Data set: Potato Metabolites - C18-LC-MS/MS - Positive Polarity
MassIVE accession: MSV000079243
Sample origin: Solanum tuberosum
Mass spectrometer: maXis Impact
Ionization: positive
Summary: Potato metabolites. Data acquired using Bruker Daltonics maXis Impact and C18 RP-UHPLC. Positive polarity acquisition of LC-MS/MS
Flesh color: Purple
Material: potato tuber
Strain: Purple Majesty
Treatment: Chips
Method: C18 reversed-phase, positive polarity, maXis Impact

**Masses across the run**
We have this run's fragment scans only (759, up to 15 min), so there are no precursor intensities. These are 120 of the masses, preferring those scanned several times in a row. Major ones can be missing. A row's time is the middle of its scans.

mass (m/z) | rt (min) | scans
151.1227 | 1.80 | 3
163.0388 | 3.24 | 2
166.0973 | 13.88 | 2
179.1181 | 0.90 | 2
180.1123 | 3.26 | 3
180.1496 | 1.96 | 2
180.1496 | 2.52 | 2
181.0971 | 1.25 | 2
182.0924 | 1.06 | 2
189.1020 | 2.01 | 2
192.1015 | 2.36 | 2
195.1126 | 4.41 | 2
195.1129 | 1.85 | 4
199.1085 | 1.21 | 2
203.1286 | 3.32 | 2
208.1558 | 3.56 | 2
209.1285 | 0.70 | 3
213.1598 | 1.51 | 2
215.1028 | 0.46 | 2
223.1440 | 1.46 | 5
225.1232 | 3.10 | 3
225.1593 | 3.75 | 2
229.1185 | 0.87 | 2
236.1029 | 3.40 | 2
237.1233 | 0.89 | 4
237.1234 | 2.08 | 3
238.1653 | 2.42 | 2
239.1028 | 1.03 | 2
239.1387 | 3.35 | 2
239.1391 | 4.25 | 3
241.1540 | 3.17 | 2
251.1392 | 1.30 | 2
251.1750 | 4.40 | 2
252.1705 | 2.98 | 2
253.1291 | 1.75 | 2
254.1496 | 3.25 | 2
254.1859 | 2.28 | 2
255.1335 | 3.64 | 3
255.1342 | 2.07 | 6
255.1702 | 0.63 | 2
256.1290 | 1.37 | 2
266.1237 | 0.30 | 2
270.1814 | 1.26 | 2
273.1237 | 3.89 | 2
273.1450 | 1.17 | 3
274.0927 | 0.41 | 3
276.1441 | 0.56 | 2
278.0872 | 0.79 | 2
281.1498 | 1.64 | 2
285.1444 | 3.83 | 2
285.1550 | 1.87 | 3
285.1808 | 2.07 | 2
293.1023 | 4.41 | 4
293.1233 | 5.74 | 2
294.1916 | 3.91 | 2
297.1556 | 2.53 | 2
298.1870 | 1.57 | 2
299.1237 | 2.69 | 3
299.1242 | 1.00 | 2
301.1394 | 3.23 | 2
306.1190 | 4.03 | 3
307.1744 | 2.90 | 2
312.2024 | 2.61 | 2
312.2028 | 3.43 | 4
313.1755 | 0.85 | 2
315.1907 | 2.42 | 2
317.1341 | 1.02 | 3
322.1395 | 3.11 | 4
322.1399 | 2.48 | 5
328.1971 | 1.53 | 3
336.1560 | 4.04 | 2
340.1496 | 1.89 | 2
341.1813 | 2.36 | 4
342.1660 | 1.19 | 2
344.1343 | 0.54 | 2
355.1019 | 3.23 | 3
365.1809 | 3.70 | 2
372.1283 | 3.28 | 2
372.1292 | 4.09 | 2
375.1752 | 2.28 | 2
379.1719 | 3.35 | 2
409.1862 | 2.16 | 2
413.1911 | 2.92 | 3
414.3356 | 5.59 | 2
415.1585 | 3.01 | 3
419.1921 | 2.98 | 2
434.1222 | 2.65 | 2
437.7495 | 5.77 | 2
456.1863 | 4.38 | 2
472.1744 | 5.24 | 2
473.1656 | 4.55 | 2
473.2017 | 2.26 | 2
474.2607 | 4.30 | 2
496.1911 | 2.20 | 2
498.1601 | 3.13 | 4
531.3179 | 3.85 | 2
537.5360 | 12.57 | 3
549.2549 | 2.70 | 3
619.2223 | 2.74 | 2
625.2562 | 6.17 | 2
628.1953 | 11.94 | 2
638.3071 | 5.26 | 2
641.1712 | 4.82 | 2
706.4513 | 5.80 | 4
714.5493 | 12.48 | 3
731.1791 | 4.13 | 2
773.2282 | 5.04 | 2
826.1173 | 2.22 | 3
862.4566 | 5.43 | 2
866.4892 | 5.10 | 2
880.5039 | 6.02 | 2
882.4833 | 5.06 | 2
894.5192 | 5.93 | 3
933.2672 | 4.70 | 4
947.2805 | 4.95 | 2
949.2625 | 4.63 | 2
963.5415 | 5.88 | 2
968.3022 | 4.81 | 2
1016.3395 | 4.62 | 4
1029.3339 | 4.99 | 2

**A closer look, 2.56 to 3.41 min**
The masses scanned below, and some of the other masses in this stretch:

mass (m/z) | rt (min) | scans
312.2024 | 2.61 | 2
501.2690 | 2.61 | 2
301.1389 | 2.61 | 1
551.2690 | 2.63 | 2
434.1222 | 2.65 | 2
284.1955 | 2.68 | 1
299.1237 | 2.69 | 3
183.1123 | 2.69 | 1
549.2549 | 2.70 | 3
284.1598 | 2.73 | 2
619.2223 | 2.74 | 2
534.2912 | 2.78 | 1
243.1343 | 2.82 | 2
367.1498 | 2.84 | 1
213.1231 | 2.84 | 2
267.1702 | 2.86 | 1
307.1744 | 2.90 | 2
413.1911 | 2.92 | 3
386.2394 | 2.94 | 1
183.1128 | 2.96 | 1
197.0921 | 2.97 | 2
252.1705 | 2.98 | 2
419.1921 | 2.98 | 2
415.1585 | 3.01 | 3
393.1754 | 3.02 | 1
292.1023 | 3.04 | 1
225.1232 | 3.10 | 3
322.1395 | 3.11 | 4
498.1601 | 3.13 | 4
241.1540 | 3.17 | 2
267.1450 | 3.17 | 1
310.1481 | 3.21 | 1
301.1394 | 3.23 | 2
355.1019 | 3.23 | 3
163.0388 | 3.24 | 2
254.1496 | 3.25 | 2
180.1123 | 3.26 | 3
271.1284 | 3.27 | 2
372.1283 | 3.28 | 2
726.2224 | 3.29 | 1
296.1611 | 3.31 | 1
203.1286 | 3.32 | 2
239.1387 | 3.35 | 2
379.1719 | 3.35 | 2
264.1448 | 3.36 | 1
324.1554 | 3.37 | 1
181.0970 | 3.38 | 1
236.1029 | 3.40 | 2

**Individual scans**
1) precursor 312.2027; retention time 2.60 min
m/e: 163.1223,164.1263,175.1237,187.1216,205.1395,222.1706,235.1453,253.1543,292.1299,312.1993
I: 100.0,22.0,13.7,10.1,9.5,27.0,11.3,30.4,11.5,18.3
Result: No annotation.

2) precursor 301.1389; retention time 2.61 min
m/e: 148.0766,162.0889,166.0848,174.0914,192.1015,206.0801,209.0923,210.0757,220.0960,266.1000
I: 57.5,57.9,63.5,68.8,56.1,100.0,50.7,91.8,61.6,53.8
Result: Composition C13H21N2O6+; not identified further. Estimated probability 0.97.
Fragment ions:
- 148.0766: C9H10NO+
- 174.0914: C11H12NO+
- 192.1015: C11H14NO2+
- 206.0801: C11H12NO3+
- 209.0923: C10H13N2O3+ (loss of C3H8O3)
- 210.0757: C10H12NO4+ (loss of C3H9NO2)
- 220.0960: C12H14NO3+

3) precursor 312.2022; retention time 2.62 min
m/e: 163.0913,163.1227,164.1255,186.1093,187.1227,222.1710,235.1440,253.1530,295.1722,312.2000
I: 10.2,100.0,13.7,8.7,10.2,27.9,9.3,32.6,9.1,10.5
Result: Fragments with one fitting formula: 163.1227 C10H15N2+. Candidate ion formulas, none certain: C14H26N5O3+ 0.39.

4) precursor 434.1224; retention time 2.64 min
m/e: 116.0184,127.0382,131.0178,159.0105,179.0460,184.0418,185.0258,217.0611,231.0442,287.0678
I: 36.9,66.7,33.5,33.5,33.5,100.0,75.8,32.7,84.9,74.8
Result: C16H24N3O9S+; most likely C16H23N3O9S as [M+H]+. No structure assigned. Estimated probability 0.72. Likely class: Carboxylic acids and derivatives.
Fragment ions:
- 127.0382: C6H7O3+
- 159.0105: C6H7O3S+
- 179.0460: C8H7N2O3+
- 184.0418: C8H10NO2S+
- 185.0258: C8H9O3S+
- 217.0611: C11H9N2O3+

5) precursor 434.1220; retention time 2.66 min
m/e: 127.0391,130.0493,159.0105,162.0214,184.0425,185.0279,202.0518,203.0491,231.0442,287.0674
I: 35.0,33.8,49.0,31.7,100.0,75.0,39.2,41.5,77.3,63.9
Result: C16H24N3O9S+; most likely C16H23N3O9S as [M+H]+. No structure assigned. Estimated probability 0.75. Likely class: Carboxylic acids and derivatives.
Fragment ions:
- 127.0391: C6H7O3+
- 130.0493: C5H8NO3+
- 159.0105: C6H7O3S+
- 162.0214: C5H8NO3S+
- 184.0425: C8H10NO2S+
- 202.0518: C8H12NO3S+

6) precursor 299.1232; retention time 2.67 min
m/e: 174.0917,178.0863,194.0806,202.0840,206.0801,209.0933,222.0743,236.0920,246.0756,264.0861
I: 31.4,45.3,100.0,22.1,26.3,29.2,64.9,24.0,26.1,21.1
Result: Tentative composition C13H19N2O6+. Estimated probability 0.81.
Fragment ions:
- 174.0917: C11H12NO+
- 178.0863: C10H12NO2+
- 194.0806: C10H12NO3+
- 206.0801: C11H12NO3+ (loss of C2H7NO3)
- 209.0933: C10H13N2O3+ (loss of C3H6O3)
- 222.0743: C11H12NO4+ (loss of C2H7NO2)
- 236.0920: C12H14NO4+ (loss of CH5NO2)
- 246.0756: C13H12NO4+ (loss of 2 H2O + NH3)
- 264.0861: C13H14NO5+ (loss of H2O + NH3)

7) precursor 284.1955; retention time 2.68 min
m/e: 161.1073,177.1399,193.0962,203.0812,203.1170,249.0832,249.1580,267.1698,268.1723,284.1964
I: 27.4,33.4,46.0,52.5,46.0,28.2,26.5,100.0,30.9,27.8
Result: Tentative composition C14H26N3O3+. This scan alone may not settle the call.

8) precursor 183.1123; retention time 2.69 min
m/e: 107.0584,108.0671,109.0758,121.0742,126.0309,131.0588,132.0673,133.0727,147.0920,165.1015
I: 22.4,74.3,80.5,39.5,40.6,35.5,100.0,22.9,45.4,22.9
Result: C9H15N2O2+; most likely C9H14N2O2 as [M+H]+. No structure assigned.

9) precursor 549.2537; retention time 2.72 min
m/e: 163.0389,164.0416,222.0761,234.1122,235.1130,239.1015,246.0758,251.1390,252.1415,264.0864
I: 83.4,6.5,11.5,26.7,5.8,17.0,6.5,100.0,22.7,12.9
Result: C26H37N4O9+; most likely C26H36N4O9 as [M+H]+. No structure assigned. Estimated probability 0.92.
Fragment ions:
- 163.0389: C9H7O3+
- 222.0761: C11H12NO4+
- 234.1122: C13H16NO3+
- 239.1015: C11H15N2O4+
- 246.0758: C13H12NO4+
- 251.1390: C13H19N2O3+
- 264.0864: C13H14NO5+

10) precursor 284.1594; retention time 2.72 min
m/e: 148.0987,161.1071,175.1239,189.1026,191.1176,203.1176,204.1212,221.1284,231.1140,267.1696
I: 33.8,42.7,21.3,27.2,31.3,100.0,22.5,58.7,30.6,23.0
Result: Composition C13H22N3O4+; not identified further. Estimated probability 0.91.
Fragment ions:
- 148.0987: C9H12N2+•
- 161.1071: C10H13N2+
- 175.1239: C11H15N2+
- 189.1026: C11H13N2O+
- 191.1176: C11H15N2O+ (loss of C2H7NO3)
- 203.1176: C12H15N2O+
- 221.1284: C12H17N2O2+ (loss of CH5NO2)
- 231.1140: C13H15N2O2+ (loss of 2 H2O + NH3)

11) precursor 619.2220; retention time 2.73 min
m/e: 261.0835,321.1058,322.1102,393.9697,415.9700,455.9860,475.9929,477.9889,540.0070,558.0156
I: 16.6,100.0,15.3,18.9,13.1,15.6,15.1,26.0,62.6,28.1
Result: Tentative composition C26H36N4NaO12+. Another ion of the same compound would help confirm this. Some main peaks are unassigned, so the spectrum may be mixed.

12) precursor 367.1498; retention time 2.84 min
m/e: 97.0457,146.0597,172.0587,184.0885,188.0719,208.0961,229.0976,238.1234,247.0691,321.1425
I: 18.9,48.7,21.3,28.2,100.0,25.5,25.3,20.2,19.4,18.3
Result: Tentative composition C17H23N2O7+. Estimated probability 0.60.
Fragment ions:
- 146.0597: C9H8NO+
- 184.0885: C13H12O+•
- 188.0719: C11H10NO2+
- 208.0961: C11H14NO3+
- 229.0976: C13H13N2O2+
- 238.1234: C16H16NO+
- 247.0691: C9H13NO7+•
- 321.1425: C16H21N2O5+ (loss of CH2O2)

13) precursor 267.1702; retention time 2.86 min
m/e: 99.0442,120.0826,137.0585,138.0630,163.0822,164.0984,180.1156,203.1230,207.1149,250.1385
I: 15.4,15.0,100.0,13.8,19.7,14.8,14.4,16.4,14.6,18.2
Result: C14H23N2O3+; most likely C14H22N2O3 as [M+H]+. No structure assigned.

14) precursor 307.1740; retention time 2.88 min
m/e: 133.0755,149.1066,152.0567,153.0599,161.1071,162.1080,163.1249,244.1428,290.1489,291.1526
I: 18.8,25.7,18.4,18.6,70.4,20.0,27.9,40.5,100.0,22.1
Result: Losses from the precursor: NH3 to 290.1489. Candidate ion formulas, none certain: C15H23N4O3+ 0.52. If right, neutral C15H22N4O3, [M+H]+. Under C15H23N4O3+: assigned ions: 290.1489 C15H20N3O3+, 244.1428 C14H18N3O+, 161.1071 C10H13N2+, 149.1066 C9H13N2+, 133.0755 C8H9N2+.

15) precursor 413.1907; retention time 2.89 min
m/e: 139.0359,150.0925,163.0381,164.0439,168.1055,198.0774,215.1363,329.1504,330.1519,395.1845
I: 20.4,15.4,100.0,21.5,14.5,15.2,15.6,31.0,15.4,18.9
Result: C19H29N2O8+; most likely C19H28N2O8 as [M+H]+. No structure assigned. This scan alone may not settle the call. Estimated probability 0.76.
Fragment ions:
- 139.0359: C2H7N2O5+
- 163.0381: C9H7O3+
- 198.0774: C9H12NO4+
- 329.1504: C18H21N2O4+
Possible structures for C19H28N2O8 [M+H]+ (probability):
- O=C(C=Cc1ccc(O)c(O)c1)NCCCCNCC(=O)C(O)C(O)C(O)CO (in silico), p=0.12
- none of these, p=0.88

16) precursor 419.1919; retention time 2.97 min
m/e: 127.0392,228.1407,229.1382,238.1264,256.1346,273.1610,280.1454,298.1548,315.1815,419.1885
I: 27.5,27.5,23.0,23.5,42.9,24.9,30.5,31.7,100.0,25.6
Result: Not annotated.

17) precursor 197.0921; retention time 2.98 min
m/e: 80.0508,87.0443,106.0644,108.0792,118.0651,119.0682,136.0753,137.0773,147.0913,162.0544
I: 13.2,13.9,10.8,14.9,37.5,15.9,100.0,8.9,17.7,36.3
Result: Composition C9H13N2O3+; not identified further. Estimated probability 0.99.
Fragment ions:
- 87.0443: C4H7O2+
- 106.0644: C7H8N+ (loss of C2H5NO3)
- 118.0651: C8H8N+ (loss of CH5NO3)
- 136.0753: C8H10NO+ (loss of CH3NO2)
- 162.0544: C9H8NO2+ (loss of H2O + NH3)

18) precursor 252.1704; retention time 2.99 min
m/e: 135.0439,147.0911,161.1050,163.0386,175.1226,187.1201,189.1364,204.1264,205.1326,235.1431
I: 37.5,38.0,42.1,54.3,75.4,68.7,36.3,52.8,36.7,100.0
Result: Losses from the precursor: NH3 to 235.1431. Fragments with one fitting formula: 147.0911 C9H11N2+.

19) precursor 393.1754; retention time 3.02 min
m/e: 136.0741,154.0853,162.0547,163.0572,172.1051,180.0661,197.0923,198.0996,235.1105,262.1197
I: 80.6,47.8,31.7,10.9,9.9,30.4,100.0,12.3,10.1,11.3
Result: The ion at 197.0923 would be the monomer if this is a proton-bound dimer.

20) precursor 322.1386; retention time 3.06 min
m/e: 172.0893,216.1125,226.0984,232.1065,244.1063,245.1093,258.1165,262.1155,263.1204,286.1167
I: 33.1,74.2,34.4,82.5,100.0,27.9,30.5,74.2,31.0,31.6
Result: Tentative composition C15H20N3O5+. Estimated probability 0.62.
Fragment ions:
- 172.0893: C12H12O+•
- 216.1125: C12H14N3O+
- 226.0984: C13H12N3O+
- 232.1065: C12H14N3O2+ (loss of C3H6O3)
- 244.1063: C13H14N3O2+ (loss of C2H6O3)
- 286.1167: C15H16N3O3+ (loss of 2 H2O)

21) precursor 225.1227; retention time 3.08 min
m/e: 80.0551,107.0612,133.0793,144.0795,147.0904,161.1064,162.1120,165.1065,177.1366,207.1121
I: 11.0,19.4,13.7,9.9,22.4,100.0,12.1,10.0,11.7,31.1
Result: C11H17N2O3+; most likely C11H16N2O3 as [M+H]+. No structure assigned. Estimated probability 0.82.
Fragment ions:
- 107.0612: C6H7N2+
- 144.0795: C10H10N+
- 147.0904: C9H11N2+ (loss of C2H6O3)
- 161.1064: C10H13N2+ (loss of CH2O2 + H2O)
- 207.1121: C11H15N2O2+ (loss of H2O)

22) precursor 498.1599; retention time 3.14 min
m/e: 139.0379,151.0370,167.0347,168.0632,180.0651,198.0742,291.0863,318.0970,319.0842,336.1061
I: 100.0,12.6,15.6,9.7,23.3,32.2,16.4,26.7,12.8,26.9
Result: C22H28NO12+; most likely C22H27NO12 as [M+H]+. No structure assigned. Estimated probability 0.91. Likely class: Flavonoids.
Fragment ions:
- 139.0379: C7H7O3+
- 167.0347: C8H7O4+
- 180.0651: C9H10NO3+
- 291.0863: C15H15O6+
- 318.0970: C16H16NO6+
- 319.0842: C19H13NO4+•
- 336.1061: C16H18NO7+

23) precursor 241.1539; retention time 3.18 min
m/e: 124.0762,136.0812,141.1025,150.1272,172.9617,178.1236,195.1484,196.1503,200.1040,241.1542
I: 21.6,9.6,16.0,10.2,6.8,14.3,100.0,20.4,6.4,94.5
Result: C12H21N2O3+; most likely C12H20N2O3 as [M+H]+. No structure assigned. Estimated probability 0.73. Likely class: Carboxylic acids and derivatives.
Fragment ions:
- 124.0762: C7H10NO+
- 141.1025: C7H13N2O+
- 150.1272: C10H16N+ (loss of C2H5NO3)
- 178.1236: C11H16NO+ (loss of CH5NO2)
- 195.1484: C11H19N2O+ (loss of CH2O2)
- 241.1542: C12H21N2O3+ (precursor)

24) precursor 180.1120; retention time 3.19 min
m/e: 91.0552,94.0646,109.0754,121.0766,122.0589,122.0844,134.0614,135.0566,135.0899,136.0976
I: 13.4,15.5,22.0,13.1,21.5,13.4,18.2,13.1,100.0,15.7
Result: Tentative composition C9H14N3O+. This scan alone may not settle the call.

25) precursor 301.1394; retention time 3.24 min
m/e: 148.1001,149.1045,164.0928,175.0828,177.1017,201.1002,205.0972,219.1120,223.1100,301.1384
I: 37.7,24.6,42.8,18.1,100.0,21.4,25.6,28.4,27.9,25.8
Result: Candidate ion formulas, none certain: C13H21N2O6+ 0.30.

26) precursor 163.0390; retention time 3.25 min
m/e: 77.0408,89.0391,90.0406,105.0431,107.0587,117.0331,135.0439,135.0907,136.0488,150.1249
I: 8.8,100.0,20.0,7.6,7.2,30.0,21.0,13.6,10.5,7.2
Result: Composition C9H7O3+; not identified further. Possibly formed in the source. Estimated probability 1.00.
Fragment ions:
- 89.0391: C7H5+ (loss of C2H2O3)
- 117.0331: C8H5O+ (loss of CH2O2)
- 135.0439: C8H7O2+ (loss of CO)

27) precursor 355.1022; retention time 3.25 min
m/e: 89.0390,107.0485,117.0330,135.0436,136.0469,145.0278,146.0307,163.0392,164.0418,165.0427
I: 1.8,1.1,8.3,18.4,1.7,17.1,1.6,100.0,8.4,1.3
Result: Neutral formula C16H18O9 ([M+H]+); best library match Chlorogenic Acid, SMILES O=C(C=Cc1ccc(O)c(O)c1)OC1CC(O)(C(=O)O)CC(O)C1O. The isomer Cryptochlorogenic acid (O=C(C=Cc1ccc(O)c(O)c1)OC1C(O)CC(O)(C(=O)O)CC1O) fits about as well.
Fragment ions:
- 89.0390: C7H5+
- 107.0485: C7H7O+
- 117.0330: C8H5O+
- 135.0436: C8H7O2+
- 145.0278: C9H5O2+
- 163.0392: C9H7O3+

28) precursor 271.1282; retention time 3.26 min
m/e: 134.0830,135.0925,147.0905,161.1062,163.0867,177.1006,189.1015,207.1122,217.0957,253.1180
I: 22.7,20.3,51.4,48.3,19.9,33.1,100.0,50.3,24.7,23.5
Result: C12H19N2O5+; most likely C12H18N2O5 as [M+H]+. No structure assigned. Estimated probability 0.99.
Fragment ions:
- 134.0830: C8H10N2+•
- 135.0925: C8H11N2+
- 147.0905: C9H11N2+
- 161.1062: C10H13N2+
- 163.0867: C9H11N2O+
- 189.1015: C11H13N2O+
- 207.1122: C11H15N2O2+ (loss of CH2O2 + H2O)
- 217.0957: C12H13N2O2+ (loss of 3 H2O)
- 253.1180: C12H17N2O4+ (loss of H2O)

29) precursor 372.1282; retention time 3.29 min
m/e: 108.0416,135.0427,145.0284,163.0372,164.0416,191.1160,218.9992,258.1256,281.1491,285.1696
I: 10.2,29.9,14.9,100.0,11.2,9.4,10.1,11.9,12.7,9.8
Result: Appears at about the same time as scan 27, and the two masses fit one molecule, C16H18O9, as [M+H]+ there and [M+NH4]+ here. That would make the ion C16H22NO9+.

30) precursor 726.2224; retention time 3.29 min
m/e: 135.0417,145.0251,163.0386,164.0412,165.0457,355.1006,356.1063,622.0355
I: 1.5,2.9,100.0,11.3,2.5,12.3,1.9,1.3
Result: Elutes with scan 27, and together they fit one molecule, C16H18O9, as [M+H]+ there and [2M+NH4]+ here. Likely Chlorogenic Acid, O=C(C=Cc1ccc(O)c(O)c1)OC1CC(O)(C(=O)O)CC(O)C1O or a close isomer (C16H18O9, [2M+NH4]+). Another ion of the same compound would help confirm this. Estimated probability 0.74.
Fragment ions:
- 163.0386: C9H7O3+
- 355.1006: C16H19O9+

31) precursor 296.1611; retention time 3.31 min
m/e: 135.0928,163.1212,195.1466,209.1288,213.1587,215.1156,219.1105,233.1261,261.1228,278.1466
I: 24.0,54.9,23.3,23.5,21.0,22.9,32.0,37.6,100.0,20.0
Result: Losses from the precursor: H2O + NH3 to 261.1228. Candidate ion formulas, none certain: C12H27NO5P+ 0.59. If right, neutral C12H26NO5P, [M+H]+. Under C12H27NO5P+: assigned product ions: 261.1228 C12H22O4P+, 209.1288 C9H22O3P+.

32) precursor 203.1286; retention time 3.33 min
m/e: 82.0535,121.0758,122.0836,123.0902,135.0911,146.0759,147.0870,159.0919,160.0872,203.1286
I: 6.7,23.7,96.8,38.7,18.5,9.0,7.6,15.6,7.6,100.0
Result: Fragments with one fitting formula: 135.0911 C8H11N2+, 121.0758 C7H9N2+.

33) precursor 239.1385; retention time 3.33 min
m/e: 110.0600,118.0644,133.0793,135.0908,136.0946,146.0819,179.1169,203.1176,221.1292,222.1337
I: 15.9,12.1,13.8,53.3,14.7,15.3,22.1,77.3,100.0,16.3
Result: C12H19N2O3+; most likely C12H18N2O3 as [M+H]+. No structure assigned. Estimated probability 0.84.
Fragment ions:
- 110.0600: C6H8NO+
- 118.0644: C8H8N+
- 135.0908: C8H11N2+
- 146.0819: C6H12NO3+ (loss of C6H7N)
- 179.1169: C10H15N2O+ (loss of C2H4O2)
- 203.1176: C12H15N2O+ (loss of 2 H2O)
- 221.1292: C12H17N2O2+ (loss of H2O)
Possible structures for C12H18N2O3 [M+H]+ (probability):
- N-[3-[bis(2-hydroxyethyl)amino]phenyl]acetamide, CC(=O)Nc1cccc(N(CCO)CCO)c1, p=0.38
- 4-[5-(oxan-4-yl)-1H-imidazol-2-yl]butanoic acid, O=C(O)CCCc1ncc(C2CCOCC2)[nH]1, p=0.04
- CC1CC(=O)c2c(CO)nn(CCCO)c2C1, p=0.03
- none of these, p=0.55

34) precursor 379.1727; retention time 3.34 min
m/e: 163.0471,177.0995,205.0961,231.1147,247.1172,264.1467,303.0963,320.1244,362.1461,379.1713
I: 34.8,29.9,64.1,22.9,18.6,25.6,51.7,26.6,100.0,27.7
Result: C16H23N6O5+; most likely C16H22N6O5 as [M+H]+. No structure assigned. Estimated probability 0.79.
Fragment ions:
- 205.0961: C11H13N2O2+
- 247.1172: C12H15N4O2+
- 320.1244: C15H18N3O5+ (loss of CH5N3)
- 362.1461: C16H20N5O5+ (loss of NH3)
- 379.1713: C16H23N6O5+ (precursor)

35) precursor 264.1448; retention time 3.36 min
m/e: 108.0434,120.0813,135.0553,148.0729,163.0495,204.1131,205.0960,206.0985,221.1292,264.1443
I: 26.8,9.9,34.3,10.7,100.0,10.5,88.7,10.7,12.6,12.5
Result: Tentative composition C12H18N5O2+. Estimated probability 0.66.
Fragment ions:
- 108.0434: C6H6NO+
- 120.0813: C8H10N+
- 135.0553: C7H7N2O+
- 163.0495: C8H7N2O2+
- 204.1131: C11H14N3O+ (loss of CH4N2O)
- 205.0960: C11H13N2O2+ (loss of CH5N3)
- 264.1443: C12H18N5O2+ (precursor)

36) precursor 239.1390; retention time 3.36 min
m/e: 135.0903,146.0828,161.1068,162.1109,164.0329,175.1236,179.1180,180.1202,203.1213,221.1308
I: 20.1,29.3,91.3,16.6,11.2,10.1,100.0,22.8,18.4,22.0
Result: C12H19N2O3+; most likely C12H18N2O3 as [M+H]+. No structure assigned. Estimated probability 0.84.
Fragment ions:
- 146.0828: C9H10N2+•
- 161.1068: C10H13N2+ (loss of C2H6O3)
- 175.1236: C11H15N2+ (loss of CH2O2 + H2O)
- 179.1180: C10H15N2O+ (loss of C2H4O2)

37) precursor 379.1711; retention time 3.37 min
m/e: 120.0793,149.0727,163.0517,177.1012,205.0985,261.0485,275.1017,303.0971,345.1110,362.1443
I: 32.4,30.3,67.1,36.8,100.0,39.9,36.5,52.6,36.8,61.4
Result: Losses from the precursor: NH3 to 362.1443.

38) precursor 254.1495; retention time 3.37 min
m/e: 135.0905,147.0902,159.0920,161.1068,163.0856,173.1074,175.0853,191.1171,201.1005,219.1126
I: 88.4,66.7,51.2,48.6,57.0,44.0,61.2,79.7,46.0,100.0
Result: C12H20N3O3+; most likely C12H19N3O3 as [M+H]+. No structure assigned. Estimated probability 0.84.
Fragment ions:
- 135.0905: C8H11N2+
- 159.0920: C10H11N2+
- 161.1068: C10H13N2+ (loss of C2H7NO3)
- 163.0856: C9H11N2O+ (loss of C3H9NO2)
- 173.1074: C11H13N2+
- 175.0853: C10H11N2O+
- 191.1171: C11H15N2O+ (loss of CH5NO2)
- 201.1005: C12H13N2O+ (loss of 2 H2O + NH3)
- 219.1126: C12H15N2O2+ (loss of H2O + NH3)

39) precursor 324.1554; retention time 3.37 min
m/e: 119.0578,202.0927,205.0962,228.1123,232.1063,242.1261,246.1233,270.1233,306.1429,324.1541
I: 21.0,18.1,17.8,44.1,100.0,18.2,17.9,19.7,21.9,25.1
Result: Tentative composition C15H22N3O5+. Estimated probability 0.60.
Fragment ions:
- 205.0962: C11H13N2O2+
- 228.1123: C13H14N3O+
- 232.1063: C12H14N3O2+ (loss of C3H8O3)
- 242.1261: C11H18N2O4+•
- 246.1233: C13H16N3O2+ (loss of C2H6O3)
- 270.1233: C15H16N3O2+ (loss of 3 H2O)
- 306.1429: C15H20N3O4+ (loss of H2O)
- 324.1541: C15H22N3O5+ (precursor)

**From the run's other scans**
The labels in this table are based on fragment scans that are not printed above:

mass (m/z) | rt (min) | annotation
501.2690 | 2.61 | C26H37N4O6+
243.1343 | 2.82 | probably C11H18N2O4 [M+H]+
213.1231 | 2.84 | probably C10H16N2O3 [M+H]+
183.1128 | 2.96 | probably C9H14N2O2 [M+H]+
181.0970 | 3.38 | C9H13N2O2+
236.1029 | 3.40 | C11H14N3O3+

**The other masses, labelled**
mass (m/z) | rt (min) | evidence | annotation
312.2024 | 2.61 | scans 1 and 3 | unknown
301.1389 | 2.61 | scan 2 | C13H21N2O6+
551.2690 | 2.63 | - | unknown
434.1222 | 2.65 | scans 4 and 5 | probably C16H23N3O9S [M+H]+
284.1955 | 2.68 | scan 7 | tentatively C14H26N3O3+
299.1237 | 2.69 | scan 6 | tentatively C13H19N2O6+
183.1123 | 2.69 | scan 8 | probably C9H14N2O2 [M+H]+
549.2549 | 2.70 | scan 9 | probably C26H36N4O9 [M+H]+
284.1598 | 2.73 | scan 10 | C13H22N3O4+
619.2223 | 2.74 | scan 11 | tentatively C26H36N4NaO12+ (the spectrum may be mixed)
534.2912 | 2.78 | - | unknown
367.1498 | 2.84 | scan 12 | tentatively C17H23N2O7+
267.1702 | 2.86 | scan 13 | probably C14H22N2O3 [M+H]+
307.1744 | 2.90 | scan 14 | unknown
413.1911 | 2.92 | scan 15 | probably C19H28N2O8 [M+H]+
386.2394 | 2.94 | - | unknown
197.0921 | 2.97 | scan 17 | C9H13N2O3+
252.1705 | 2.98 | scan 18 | unknown
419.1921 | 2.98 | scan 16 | unknown
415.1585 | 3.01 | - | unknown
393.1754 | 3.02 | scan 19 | unknown
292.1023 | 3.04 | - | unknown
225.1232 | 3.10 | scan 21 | probably C11H16N2O3 [M+H]+
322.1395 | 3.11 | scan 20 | tentatively C15H20N3O5+
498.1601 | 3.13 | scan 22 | probably C22H27NO12 [M+H]+
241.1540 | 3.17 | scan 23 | probably C12H20N2O3 [M+H]+
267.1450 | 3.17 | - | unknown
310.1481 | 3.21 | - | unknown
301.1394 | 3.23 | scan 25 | unknown
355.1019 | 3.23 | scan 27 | putatively Chlorogenic Acid or an isomer, C16H18O9 [M+H]+
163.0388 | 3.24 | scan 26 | C9H7O3+
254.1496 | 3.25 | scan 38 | probably C12H19N3O3 [M+H]+
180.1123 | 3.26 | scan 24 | tentatively C9H14N3O+
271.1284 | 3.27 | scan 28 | probably C12H18N2O5 [M+H]+
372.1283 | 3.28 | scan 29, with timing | probably [M+NH4]+ of the molecule that gives 355.1019 (putatively Chlorogenic Acid or an isomer)
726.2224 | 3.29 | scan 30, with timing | probably [2M+NH4]+ of the molecule that gives 355.1019 (putatively Chlorogenic Acid or an isomer)
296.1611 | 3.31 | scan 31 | unknown
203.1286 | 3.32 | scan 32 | unknown
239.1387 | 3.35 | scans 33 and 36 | probably C12H18N2O3 [M+H]+
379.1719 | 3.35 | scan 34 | probably C16H22N6O5 [M+H]+
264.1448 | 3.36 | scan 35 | tentatively C12H18N5O2+
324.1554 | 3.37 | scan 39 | tentatively C15H22N3O5+

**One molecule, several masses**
- At 3.23 min, 3 masses probably come from one molecule, putatively Chlorogenic Acid or an isomer (C16H18O9): 355.1019 [M+H]+, 372.1283 [M+NH4]+ and 726.2224 [2M+NH4]+.